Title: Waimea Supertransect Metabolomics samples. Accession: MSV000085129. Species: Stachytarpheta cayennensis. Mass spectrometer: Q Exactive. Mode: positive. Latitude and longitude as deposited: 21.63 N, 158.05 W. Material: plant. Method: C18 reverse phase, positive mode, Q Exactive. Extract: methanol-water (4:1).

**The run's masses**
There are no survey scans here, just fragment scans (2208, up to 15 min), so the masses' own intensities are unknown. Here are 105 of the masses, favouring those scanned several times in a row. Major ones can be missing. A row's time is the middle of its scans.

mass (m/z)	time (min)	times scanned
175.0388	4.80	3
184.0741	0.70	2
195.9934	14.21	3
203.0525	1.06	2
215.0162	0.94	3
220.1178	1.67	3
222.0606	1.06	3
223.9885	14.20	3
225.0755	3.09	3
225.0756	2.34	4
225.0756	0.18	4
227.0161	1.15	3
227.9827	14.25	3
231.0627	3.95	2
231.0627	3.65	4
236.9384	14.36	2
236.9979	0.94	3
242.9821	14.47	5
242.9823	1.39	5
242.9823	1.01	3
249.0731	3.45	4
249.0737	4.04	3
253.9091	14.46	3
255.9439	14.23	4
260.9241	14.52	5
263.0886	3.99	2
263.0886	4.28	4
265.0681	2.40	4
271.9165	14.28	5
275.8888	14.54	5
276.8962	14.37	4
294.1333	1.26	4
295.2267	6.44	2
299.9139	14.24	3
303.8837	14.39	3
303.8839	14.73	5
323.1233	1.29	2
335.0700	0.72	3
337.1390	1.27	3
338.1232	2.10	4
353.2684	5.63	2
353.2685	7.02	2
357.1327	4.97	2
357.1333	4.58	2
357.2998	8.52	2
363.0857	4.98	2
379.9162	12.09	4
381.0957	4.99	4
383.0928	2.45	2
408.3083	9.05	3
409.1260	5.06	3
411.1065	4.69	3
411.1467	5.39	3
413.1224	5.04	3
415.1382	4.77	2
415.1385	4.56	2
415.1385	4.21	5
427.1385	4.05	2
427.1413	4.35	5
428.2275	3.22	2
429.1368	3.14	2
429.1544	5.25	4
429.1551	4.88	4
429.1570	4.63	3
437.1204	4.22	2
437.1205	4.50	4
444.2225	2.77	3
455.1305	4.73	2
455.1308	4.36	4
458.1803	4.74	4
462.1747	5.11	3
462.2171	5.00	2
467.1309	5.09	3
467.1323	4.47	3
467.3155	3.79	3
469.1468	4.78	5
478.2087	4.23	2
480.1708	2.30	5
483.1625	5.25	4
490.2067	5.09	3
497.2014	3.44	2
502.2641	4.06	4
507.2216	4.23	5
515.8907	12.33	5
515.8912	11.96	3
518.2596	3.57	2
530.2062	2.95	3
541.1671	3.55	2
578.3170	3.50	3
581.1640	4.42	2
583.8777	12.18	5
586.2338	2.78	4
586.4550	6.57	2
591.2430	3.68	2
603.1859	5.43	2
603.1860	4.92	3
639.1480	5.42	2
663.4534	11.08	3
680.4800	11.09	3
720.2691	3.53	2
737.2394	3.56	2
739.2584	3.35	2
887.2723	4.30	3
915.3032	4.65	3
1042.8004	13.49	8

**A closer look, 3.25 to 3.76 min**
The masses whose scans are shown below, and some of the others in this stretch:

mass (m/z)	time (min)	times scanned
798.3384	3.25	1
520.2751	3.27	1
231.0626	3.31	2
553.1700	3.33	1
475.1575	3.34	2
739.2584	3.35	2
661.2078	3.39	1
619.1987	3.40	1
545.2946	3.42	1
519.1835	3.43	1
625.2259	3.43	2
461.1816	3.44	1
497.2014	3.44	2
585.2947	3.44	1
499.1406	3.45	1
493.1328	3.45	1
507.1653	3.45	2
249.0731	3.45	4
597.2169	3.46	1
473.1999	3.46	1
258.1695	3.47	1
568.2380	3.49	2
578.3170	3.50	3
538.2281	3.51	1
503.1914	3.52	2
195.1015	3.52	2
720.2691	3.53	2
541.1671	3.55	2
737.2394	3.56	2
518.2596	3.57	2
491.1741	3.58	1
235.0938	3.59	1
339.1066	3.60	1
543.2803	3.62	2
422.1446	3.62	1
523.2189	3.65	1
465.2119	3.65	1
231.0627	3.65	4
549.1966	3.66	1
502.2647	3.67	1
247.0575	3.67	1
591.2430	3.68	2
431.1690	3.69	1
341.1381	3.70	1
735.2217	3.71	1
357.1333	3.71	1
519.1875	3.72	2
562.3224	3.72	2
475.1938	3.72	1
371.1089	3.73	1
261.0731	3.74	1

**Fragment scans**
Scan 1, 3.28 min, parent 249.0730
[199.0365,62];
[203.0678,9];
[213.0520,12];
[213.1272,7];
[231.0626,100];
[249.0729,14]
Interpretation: [M+Na]+ of C11H14O5; best candidate, uncertain: Genipin, COC(=O)C1=COC(O)C2C(CO)=CCC12. (p = 0.58). Class: Prenol lipids.
Peak formulas, by exact mass:
  203.0678: C10H12NaO3+ (CH2O2 lost)
  231.0626: C11H12NaO4+ (H2O lost)
  249.0729: C11H14NaO5+ precursor
Ranked candidates for C11H14O5 [M+Na]+:
  Genipin, COC(=O)C1=COC(O)C2C(CO)=CCC12 (0.58)
  COC(=O)C1=C2CCC(C)=C2C(O)OC1O (0.07)
  other (0.35)

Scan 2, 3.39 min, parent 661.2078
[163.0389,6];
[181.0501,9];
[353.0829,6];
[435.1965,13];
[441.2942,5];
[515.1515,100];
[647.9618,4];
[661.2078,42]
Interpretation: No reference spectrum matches. Tentative formulas, best first: C40H29N4O6+ 0.09. Precursor loses C6H10O4 to 515.1515.

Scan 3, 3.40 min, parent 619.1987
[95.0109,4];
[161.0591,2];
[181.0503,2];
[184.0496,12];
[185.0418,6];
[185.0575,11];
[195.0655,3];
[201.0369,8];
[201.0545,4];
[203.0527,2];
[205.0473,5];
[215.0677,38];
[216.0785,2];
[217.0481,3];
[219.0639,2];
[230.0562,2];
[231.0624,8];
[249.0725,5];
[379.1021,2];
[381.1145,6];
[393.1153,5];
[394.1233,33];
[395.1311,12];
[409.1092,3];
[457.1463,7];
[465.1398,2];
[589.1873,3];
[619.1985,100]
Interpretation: C28H36NaO14+; most likely C28H36O14 as [M+Na]+. No structure assigned. (p = 0.97).
Peak formulas, by exact mass:
  95.0109: C3H4NaO2+
  161.0591: C10H9O2+
  181.0503: C9H9O4+
  184.0496: C10H9NaO2+•
  185.0418: C6H10NaO5+
  185.0575: C10H10NaO2+
  195.0655: C10H11O4+
  201.0369: C6H10NaO6+
  201.0545: C12H9O3+
  203.0527: C6H12NaO6+
  205.0473: C9H10NaO4+
  215.0677: C11H12NaO3+
  217.0481: C10H10NaO4+
  219.0639: C10H12NaO4+
  231.0624: C11H12NaO4+
  379.1021: C18H19O9+
  393.1153: C17H22NaO9+
  394.1233: C17H23NaO9+•
  395.1311: C17H24NaO9+
  457.1463: C22H26NaO9+ (C6H10O5 lost)
  465.1398: C22H25O11+ (C6H11NaO3 lost)
  619.1985: C28H36NaO14+ precursor
Ranked candidates for C28H36O14 [M+Na]+:
  COc1cc(C(=O)C(CO)Oc2c(OC)cc(C=CCOC3OC(CO)C(O)C(O)C3O)cc2OC)cc(OC)c1O (in silico) (0.13)
  other (0.87)

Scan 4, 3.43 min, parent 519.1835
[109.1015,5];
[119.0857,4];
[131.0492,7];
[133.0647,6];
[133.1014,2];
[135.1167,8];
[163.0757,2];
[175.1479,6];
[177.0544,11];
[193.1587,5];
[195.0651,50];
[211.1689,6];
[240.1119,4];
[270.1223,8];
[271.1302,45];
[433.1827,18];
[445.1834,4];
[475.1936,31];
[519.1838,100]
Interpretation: C24H32NaO11+; most likely C24H32O11 as [M+Na]+. No structure assigned. (p = 0.96).
Peak formulas, by exact mass:
  109.1015: C8H13+
  119.0857: C9H11+
  131.0492: C9H7O+
  133.0647: C9H9O+
  133.1014: C10H13+
  135.1167: C10H15+
  163.0757: C10H11O2+
  175.1479: C13H19+
  177.0544: C10H9O3+
  193.1587: C13H21O+
  195.0651: C10H11O4+
  211.1689: C13H23O2+
  270.1223: C15H19NaO3+•
  271.1302: C15H20NaO3+
  433.1827: C21H30NaO8+ (C3H2O3 lost)
  445.1834: C22H30NaO8+ (C2H2O3 lost)
  475.1936: C23H32NaO9+ (CO2 lost)
  519.1838: C24H32NaO11+ precursor

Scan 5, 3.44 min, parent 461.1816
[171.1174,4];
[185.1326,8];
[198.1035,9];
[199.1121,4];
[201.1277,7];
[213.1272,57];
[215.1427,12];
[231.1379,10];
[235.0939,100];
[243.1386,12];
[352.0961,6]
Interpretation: Ion formula probably C24H29O9+. This ion alone may not settle the call. Some main peaks are unassigned, so the spectrum may be mixed.

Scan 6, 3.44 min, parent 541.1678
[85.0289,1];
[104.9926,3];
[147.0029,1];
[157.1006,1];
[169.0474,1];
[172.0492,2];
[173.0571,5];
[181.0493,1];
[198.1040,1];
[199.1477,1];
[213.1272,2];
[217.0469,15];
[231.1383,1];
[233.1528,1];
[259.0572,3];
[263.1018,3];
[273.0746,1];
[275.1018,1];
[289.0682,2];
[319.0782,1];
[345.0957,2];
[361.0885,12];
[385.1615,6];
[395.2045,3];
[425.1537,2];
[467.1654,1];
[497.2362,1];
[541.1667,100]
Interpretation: C26H30NaO11+; most likely C26H30O11 as [M+Na]+. No structure assigned. (p = 0.91).
Peak formulas, by exact mass:
  85.0289: C4H5O2+
  157.1006: C12H13+
  169.0474: C6H10NaO4+
  172.0492: C9H9NaO2+•
  173.0571: C9H10NaO2+
  181.0493: C9H9O4+
  199.1477: C15H19+
  213.1272: C15H17O+
  217.0469: C10H10NaO4+
  231.1383: C15H19O2+
  259.0572: C12H12NaO5+
  273.0746: C13H14NaO5+
  289.0682: C13H14NaO6+
  319.0782: C14H16NaO7+
  345.0957: C16H18NaO7+ (C10H12O4 lost)
  385.1615: C20H26NaO6+ (C6H4O5 lost)
  541.1667: C26H30NaO11+ precursor

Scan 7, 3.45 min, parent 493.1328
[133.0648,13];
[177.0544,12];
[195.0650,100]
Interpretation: Composition C23H25O12+; not identified further. (p = 0.94).
Peak formulas, by exact mass:
  133.0648: C9H9O+
  177.0544: C10H9O3+
  195.0650: C10H11O4+

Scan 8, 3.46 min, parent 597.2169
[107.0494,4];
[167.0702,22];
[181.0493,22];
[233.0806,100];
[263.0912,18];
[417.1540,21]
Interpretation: Appears at about the same time as scan 3, and the two masses fit one molecule, C28H36O14, as [M+Na]+ there and [M+H]+ here. [M+H]+ of C28H36O14; a weak lead is COc1cc(C(=O)C2COC(c3cc(OC)c(OC4OC(CO)C(O)C(O)C4O)c(OC)c3)C2CO)cc(OC)c1O or something close to it. (p = 0.51).
Peak formulas, by exact mass:
  107.0494: C7H7O+
  167.0702: C9H11O3+
  181.0493: C9H9O4+
  233.0806: C13H13O4+
  263.0912: C14H15O5+
  417.1540: C22H25O8+ (C6H12O6 lost)

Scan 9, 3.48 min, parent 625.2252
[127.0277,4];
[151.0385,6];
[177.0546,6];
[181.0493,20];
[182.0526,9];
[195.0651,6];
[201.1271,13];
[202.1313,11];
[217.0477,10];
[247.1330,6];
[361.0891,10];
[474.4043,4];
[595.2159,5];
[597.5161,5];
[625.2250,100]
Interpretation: C31H38NaO12+; most likely C31H38O12 as [M+Na]+. No structure assigned. A better scan would help confirm this. (p = 0.84).
Peak formulas, by exact mass:
  151.0385: C8H7O3+
  177.0546: C10H9O3+
  181.0493: C9H9O4+
  195.0651: C10H11O4+
  201.1271: C14H17O+
  217.0477: C10H10NaO4+
  247.1330: C15H19O3+
  361.0891: C16H18NaO8+
  595.2159: C30H36NaO11+ (CH2O lost)
  625.2250: C31H38NaO12+ precursor

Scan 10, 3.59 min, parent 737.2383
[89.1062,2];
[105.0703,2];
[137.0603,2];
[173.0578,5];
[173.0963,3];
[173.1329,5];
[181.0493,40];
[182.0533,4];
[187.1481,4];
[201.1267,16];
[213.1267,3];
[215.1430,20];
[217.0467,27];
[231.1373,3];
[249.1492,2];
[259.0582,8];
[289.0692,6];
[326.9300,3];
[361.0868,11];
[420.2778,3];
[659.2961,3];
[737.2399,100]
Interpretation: Ion formula probably C36H42NaO15+. A better scan would help confirm this. (p = 0.70).
Peak formulas, by exact mass:
  105.0703: C8H9+
  137.0603: C8H9O2+
  173.0578: C9H10NaO2+
  173.0963: C12H13O+
  173.1329: C13H17+
  181.0493: C9H9O4+
  187.1481: C14H19+
  201.1267: C14H17O+
  213.1267: C15H17O+
  215.1430: C15H19O+
  217.0467: C10H10NaO4+
  231.1373: C15H19O2+
  249.1492: C15H21O3+
  259.0582: C12H12NaO5+
  289.0692: C13H14NaO6+
  361.0868: C25H13O3+
  737.2399: C36H42NaO15+ precursor

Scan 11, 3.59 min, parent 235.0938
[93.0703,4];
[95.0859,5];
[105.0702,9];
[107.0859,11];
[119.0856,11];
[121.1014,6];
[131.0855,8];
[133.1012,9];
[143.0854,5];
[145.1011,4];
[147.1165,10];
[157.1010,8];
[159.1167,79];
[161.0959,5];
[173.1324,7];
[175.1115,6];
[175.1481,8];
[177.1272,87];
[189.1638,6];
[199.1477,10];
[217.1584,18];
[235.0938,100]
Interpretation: C11H16NaO4+; most likely C11H16O4 as [M+Na]+. No structure assigned. Some main peaks are unassigned, so the spectrum may be mixed.

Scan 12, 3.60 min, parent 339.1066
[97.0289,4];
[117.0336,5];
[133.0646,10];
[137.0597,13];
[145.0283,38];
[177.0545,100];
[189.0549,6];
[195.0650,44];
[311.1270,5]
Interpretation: Composition C16H19O8+; not identified further. (p = 1.00).
Peak formulas, by exact mass:
  97.0289: C5H5O2+
  117.0336: C8H5O+
  133.0646: C9H9O+
  137.0597: C8H9O2+
  145.0283: C9H5O2+ (C7H14O6 lost)
  177.0545: C10H9O3+ (C6H10O5 lost)
  189.0549: C11H9O3+ (C5H10O5 lost)
  195.0650: C10H11O4+ (C6H8O4 lost)

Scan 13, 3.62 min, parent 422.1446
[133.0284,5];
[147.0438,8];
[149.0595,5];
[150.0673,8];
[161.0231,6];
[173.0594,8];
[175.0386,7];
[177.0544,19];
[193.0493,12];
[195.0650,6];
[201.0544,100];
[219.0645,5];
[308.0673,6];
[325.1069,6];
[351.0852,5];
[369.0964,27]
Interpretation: C20H24NO9+; most likely C20H20O9 as [M+NH4]+. No structure assigned. (p = 0.99).
Peak formulas, by exact mass:
  133.0284: C8H5O2+
  147.0438: C9H7O2+
  149.0595: C9H9O2+
  161.0231: C9H5O3+
  173.0594: C11H9O2+
  175.0386: C10H7O3+
  177.0544: C10H9O3+
  193.0493: C10H9O4+
  195.0650: C10H11O4+
  201.0544: C12H9O3+
  219.0645: C12H11O4+
  325.1069: C19H17O5+
  369.0964: C20H17O7+ (2 H2O + NH3 lost)
Ranked candidates for C20H20O9 [M+NH4]+:
  COc1cc(C(O)C(Oc2ccc(C=CC(=O)O)cc2OC)C(=O)O)ccc1O (in silico) (0.22)
  other (0.78)

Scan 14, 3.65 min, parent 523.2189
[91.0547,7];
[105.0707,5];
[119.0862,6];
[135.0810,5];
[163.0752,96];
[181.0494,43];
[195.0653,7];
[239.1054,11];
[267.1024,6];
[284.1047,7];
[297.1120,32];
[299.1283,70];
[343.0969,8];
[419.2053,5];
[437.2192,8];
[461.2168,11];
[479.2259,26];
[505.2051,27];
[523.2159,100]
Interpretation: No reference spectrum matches. Tentative formulas, best first: C27H31N4O7+ 0.19. Fragments with one fitting formula: 135.0810 C9H11O+, 119.0862 C9H11+, 91.0547 C7H7+.

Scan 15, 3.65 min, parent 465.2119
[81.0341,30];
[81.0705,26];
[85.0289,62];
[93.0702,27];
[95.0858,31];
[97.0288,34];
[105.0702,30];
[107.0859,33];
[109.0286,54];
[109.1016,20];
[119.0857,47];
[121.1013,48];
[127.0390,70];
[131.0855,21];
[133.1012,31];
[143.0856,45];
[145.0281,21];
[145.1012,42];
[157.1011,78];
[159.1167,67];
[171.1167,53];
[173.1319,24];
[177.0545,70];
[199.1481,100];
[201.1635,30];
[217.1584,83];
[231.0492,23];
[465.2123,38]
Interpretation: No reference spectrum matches. Tentative formulas, best first: C24H33O9+ 0.89. The first would be C24H32O9 as [M+H]+. Assuming C24H33O9+: peaks explained: 217.1584 C15H21O+, 201.1635 C15H21+, 199.1481 C15H19+, 177.0545 C10H9O3+, 173.1319 C13H17+, 171.1167 C13H15+, 159.1167 C12H15+, 157.1011 C12H13+, 145.1012 C11H13+, 145.0281 C9H5O2+, 143.0856 C11H11+, 133.1012 C10H13+, 131.0855 C10H11+, 127.0390 C6H7O3+, 121.1013 C9H13+, 119.0857 C9H11+, 109.1016 C8H13+, 109.0286 C6H5O2+, 107.0859 C8H11+, 105.0702 C8H9+, 97.0288 C5H5O2+, 95.0858 C7H11+, 93.0702 C7H9+, 85.0289 C4H5O2+, 81.0705 C6H9+, 81.0341 C5H5O+.

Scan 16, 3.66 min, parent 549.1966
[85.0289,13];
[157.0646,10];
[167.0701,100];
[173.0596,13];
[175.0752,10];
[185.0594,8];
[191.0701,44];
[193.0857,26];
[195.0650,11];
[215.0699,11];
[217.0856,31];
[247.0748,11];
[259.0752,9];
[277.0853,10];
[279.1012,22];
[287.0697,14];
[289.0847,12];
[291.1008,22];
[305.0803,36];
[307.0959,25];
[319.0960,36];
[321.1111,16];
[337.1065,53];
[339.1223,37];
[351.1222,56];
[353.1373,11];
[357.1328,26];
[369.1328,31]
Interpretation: [M+H]+ of C27H32O12; a weak lead is COc1cc(C2Oc3c(OC)cc(C=CC=O)cc3C2COC2OC(CO)C(O)C(O)C2O)cc(OC)c1O or something close to it. (p = 0.51).
Peak formulas, by exact mass:
  85.0289: C4H5O2+
  157.0646: C11H9O+
  167.0701: C9H11O3+
  173.0596: C11H9O2+
  175.0752: C11H11O2+
  185.0594: C12H9O2+
  191.0701: C11H11O3+
  193.0857: C11H13O3+
  195.0650: C10H11O4+
  215.0699: C13H11O3+
  217.0856: C13H13O3+
  247.0748: C17H11O2+
  259.0752: C18H11O2+
  277.0853: C18H13O3+
  279.1012: C18H15O3+
  287.0697: C19H11O3+
  307.0959: C19H15O4+
  337.1065: C20H17O5+
  339.1223: C20H19O5+
  351.1222: C21H19O5+ (C6H14O7 lost)
  357.1328: C20H21O6+ (C7H12O6 lost)
  369.1328: C21H21O6+ (C6H12O6 lost)
Ranked candidates for C27H32O12 [M+H]+:
  COc1cc(C2Oc3c(OC)cc(C=CC=O)cc3C2COC2OC(CO)C(O)C(O)C2O)cc(OC)c1O (0.29)
  other (0.71)

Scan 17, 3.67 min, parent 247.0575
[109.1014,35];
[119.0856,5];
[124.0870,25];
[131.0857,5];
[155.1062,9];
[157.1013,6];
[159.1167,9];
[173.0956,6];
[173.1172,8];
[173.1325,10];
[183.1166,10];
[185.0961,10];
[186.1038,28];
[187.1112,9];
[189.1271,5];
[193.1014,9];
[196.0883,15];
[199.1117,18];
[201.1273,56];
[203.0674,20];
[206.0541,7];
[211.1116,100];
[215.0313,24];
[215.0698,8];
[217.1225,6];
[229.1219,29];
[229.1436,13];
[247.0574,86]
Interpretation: Ion formula probably C11H12NaO5+. A better scan would help confirm this. Some main peaks are unassigned, so the spectrum may be mixed.

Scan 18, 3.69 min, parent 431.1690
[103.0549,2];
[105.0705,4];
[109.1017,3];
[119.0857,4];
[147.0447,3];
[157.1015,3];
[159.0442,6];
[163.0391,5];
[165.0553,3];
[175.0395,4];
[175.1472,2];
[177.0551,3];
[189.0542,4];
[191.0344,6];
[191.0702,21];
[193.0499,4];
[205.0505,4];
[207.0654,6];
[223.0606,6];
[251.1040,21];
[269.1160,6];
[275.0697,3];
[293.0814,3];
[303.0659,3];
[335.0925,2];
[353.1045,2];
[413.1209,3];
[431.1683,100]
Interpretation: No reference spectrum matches. Formula: undetermined. Precursor loses C6H10O5 to 269.1160. Fragments with one fitting formula: 157.1015 C12H13+, 119.0857 C9H11+, 109.1017 C8H13+, 105.0705 C8H9+.

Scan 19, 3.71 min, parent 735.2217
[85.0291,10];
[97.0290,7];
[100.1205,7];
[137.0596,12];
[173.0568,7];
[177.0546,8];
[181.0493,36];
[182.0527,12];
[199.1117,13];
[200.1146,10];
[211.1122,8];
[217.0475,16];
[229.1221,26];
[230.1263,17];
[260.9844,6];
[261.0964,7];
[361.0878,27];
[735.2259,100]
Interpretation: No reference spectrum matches. Formula: undetermined. Fragments with one fitting formula: 97.0290 C5H5O2+, 85.0291 C4H5O2+.

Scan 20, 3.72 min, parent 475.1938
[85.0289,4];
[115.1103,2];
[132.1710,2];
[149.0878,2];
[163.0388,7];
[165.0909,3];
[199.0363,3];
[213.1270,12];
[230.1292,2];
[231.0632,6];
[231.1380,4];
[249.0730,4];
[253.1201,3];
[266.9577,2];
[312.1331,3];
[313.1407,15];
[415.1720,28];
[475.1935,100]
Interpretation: C23H32NaO9+; most likely C23H32O9 as [M+Na]+. No structure assigned. (p = 0.81).
Peak formulas, by exact mass:
  85.0289: C4H5O2+
  163.0388: C9H7O3+
  165.0909: C10H13O2+
  199.0363: C10H8NaO3+
  213.1270: C15H17O+
  231.0632: C11H12NaO4+
  231.1380: C15H19O2+
  249.0730: C11H14NaO5+
  253.1201: C15H18NaO2+
  313.1407: C17H22NaO4+ (C6H10O5 lost)
  415.1720: C21H28NaO7+ (C2H4O2 lost)
  475.1935: C23H32NaO9+ precursor

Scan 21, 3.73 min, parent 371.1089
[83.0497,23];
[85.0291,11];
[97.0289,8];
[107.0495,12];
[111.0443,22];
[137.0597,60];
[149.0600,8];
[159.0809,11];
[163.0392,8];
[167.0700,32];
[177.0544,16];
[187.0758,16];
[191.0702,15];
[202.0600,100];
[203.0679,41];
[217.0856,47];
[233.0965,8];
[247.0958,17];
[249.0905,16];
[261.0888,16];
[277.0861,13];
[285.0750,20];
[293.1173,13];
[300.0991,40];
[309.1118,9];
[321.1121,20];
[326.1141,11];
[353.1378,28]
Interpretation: Ion formula probably C18H20NaO7+. (p = 0.72).
Peak formulas, by exact mass:
  83.0497: C5H7O+
  85.0291: C4H5O2+
  97.0289: C5H5O2+
  107.0495: C7H7O+
  111.0443: C6H7O2+
  137.0597: C8H9O2+
  149.0600: C9H9O2+
  159.0809: C11H11O+
  163.0392: C9H7O3+
  167.0700: C9H11O3+
  177.0544: C10H9O3+ (C8H11NaO4 lost)
  187.0758: C12H11O2+ (C6H9NaO5 lost)
  191.0702: C11H11O3+ (C7H9NaO4 lost)
  202.0600: C10H11NaO3+•
  203.0679: C10H12NaO3+ (C8H8O4 lost)
  217.0856: C13H13O3+ (C5H7NaO4 lost)
  233.0965: C17H13O+
  249.0905: C17H13O2+
  261.0888: C16H14NaO2+ (C2H6O5 lost)
  277.0861: C18H13O3+
  300.0991: C17H16O5+•

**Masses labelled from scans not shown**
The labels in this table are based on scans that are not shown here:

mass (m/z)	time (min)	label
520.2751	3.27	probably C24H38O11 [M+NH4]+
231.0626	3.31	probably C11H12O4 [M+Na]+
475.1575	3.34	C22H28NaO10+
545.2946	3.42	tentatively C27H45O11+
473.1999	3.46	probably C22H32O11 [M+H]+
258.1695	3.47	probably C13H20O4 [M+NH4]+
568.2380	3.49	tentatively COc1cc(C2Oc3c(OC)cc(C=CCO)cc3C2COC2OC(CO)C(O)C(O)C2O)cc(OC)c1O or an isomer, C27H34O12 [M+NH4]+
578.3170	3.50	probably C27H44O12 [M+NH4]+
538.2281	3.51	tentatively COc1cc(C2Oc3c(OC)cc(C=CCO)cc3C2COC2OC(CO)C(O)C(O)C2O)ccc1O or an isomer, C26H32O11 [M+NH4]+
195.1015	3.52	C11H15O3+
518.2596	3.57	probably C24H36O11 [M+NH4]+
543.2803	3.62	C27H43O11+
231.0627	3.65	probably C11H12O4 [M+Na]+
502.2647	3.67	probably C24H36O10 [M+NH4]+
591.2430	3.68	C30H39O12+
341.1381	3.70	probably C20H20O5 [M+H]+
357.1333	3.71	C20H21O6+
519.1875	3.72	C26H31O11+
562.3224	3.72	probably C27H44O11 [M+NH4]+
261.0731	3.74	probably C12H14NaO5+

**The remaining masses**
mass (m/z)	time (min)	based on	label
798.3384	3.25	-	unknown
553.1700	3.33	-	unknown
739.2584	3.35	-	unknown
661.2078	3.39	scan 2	unknown
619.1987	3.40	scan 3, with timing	probably [M+Na]+ of the molecule that gives 597.2169 (C28H36O14)
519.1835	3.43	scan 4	probably C24H32O11 [M+Na]+
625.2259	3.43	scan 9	probably C31H38O12 [M+Na]+
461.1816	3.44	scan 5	tentatively C24H29O9+ (the spectrum may be mixed)
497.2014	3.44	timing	probably [M+H]+ of the molecule that gives 519.1835 (C24H32O11)
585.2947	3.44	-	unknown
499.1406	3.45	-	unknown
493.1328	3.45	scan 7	C23H25O12+
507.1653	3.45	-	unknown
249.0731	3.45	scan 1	tentatively Genipin, C11H14O5 [M+Na]+
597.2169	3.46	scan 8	tentatively COc1cc(C(=O)C2COC(c3cc(OC)c(OC4OC(CO)C(O)C(O)C4O)c(OC)c3)C2CO)cc(OC)c1O or an isomer, C28H36O14 [M+H]+
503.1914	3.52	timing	probably [M+H-H2O]+ of the molecule that gives 538.2281 (C26H32O11)
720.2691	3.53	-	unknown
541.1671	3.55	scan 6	probably C26H30O11 [M+Na]+
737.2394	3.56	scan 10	tentatively C36H42NaO15+
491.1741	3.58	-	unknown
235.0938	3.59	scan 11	probably C11H16O4 [M+Na]+ (the spectrum may be mixed)
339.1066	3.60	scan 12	C16H19O8+
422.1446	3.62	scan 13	probably C20H20O9 [M+NH4]+
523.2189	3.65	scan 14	unknown
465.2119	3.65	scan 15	unknown
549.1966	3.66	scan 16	tentatively COc1cc(C2Oc3c(OC)cc(C=CC=O)cc3C2COC2OC(CO)C(O)C(O)C2O)cc(OC)c1O or an isomer, C27H32O12 [M+H]+
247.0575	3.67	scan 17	tentatively C11H12NaO5+ (the spectrum may be mixed)
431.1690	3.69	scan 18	unknown
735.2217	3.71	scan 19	unknown
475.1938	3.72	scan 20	probably C23H32O9 [M+Na]+
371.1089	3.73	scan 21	tentatively C18H20NaO7+

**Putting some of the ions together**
- At 3.43 min, 2 masses probably come from one molecule, C24H32O11: 519.1835 [M+Na]+ and 497.2014 [M+H]+.
- At 3.46 min, 2 masses probably come from one molecule, tentatively COc1cc(C(=O)C2COC(c3cc(OC)c(OC4OC(CO)C(O)C(O)C4O)c(OC)c3)C2CO)cc(OC)c1O or an isomer (C28H36O14): 597.2169 [M+H]+ and 619.1987 [M+Na]+.
- At 3.51 min, 2 masses probably come from one molecule, tentatively COc1cc(C2Oc3c(OC)cc(C=CCO)cc3C2COC2OC(CO)C(O)C(O)C2O)ccc1O or an isomer (C26H32O11): 538.2281 [M+NH4]+ and 503.1914 [M+H-H2O]+.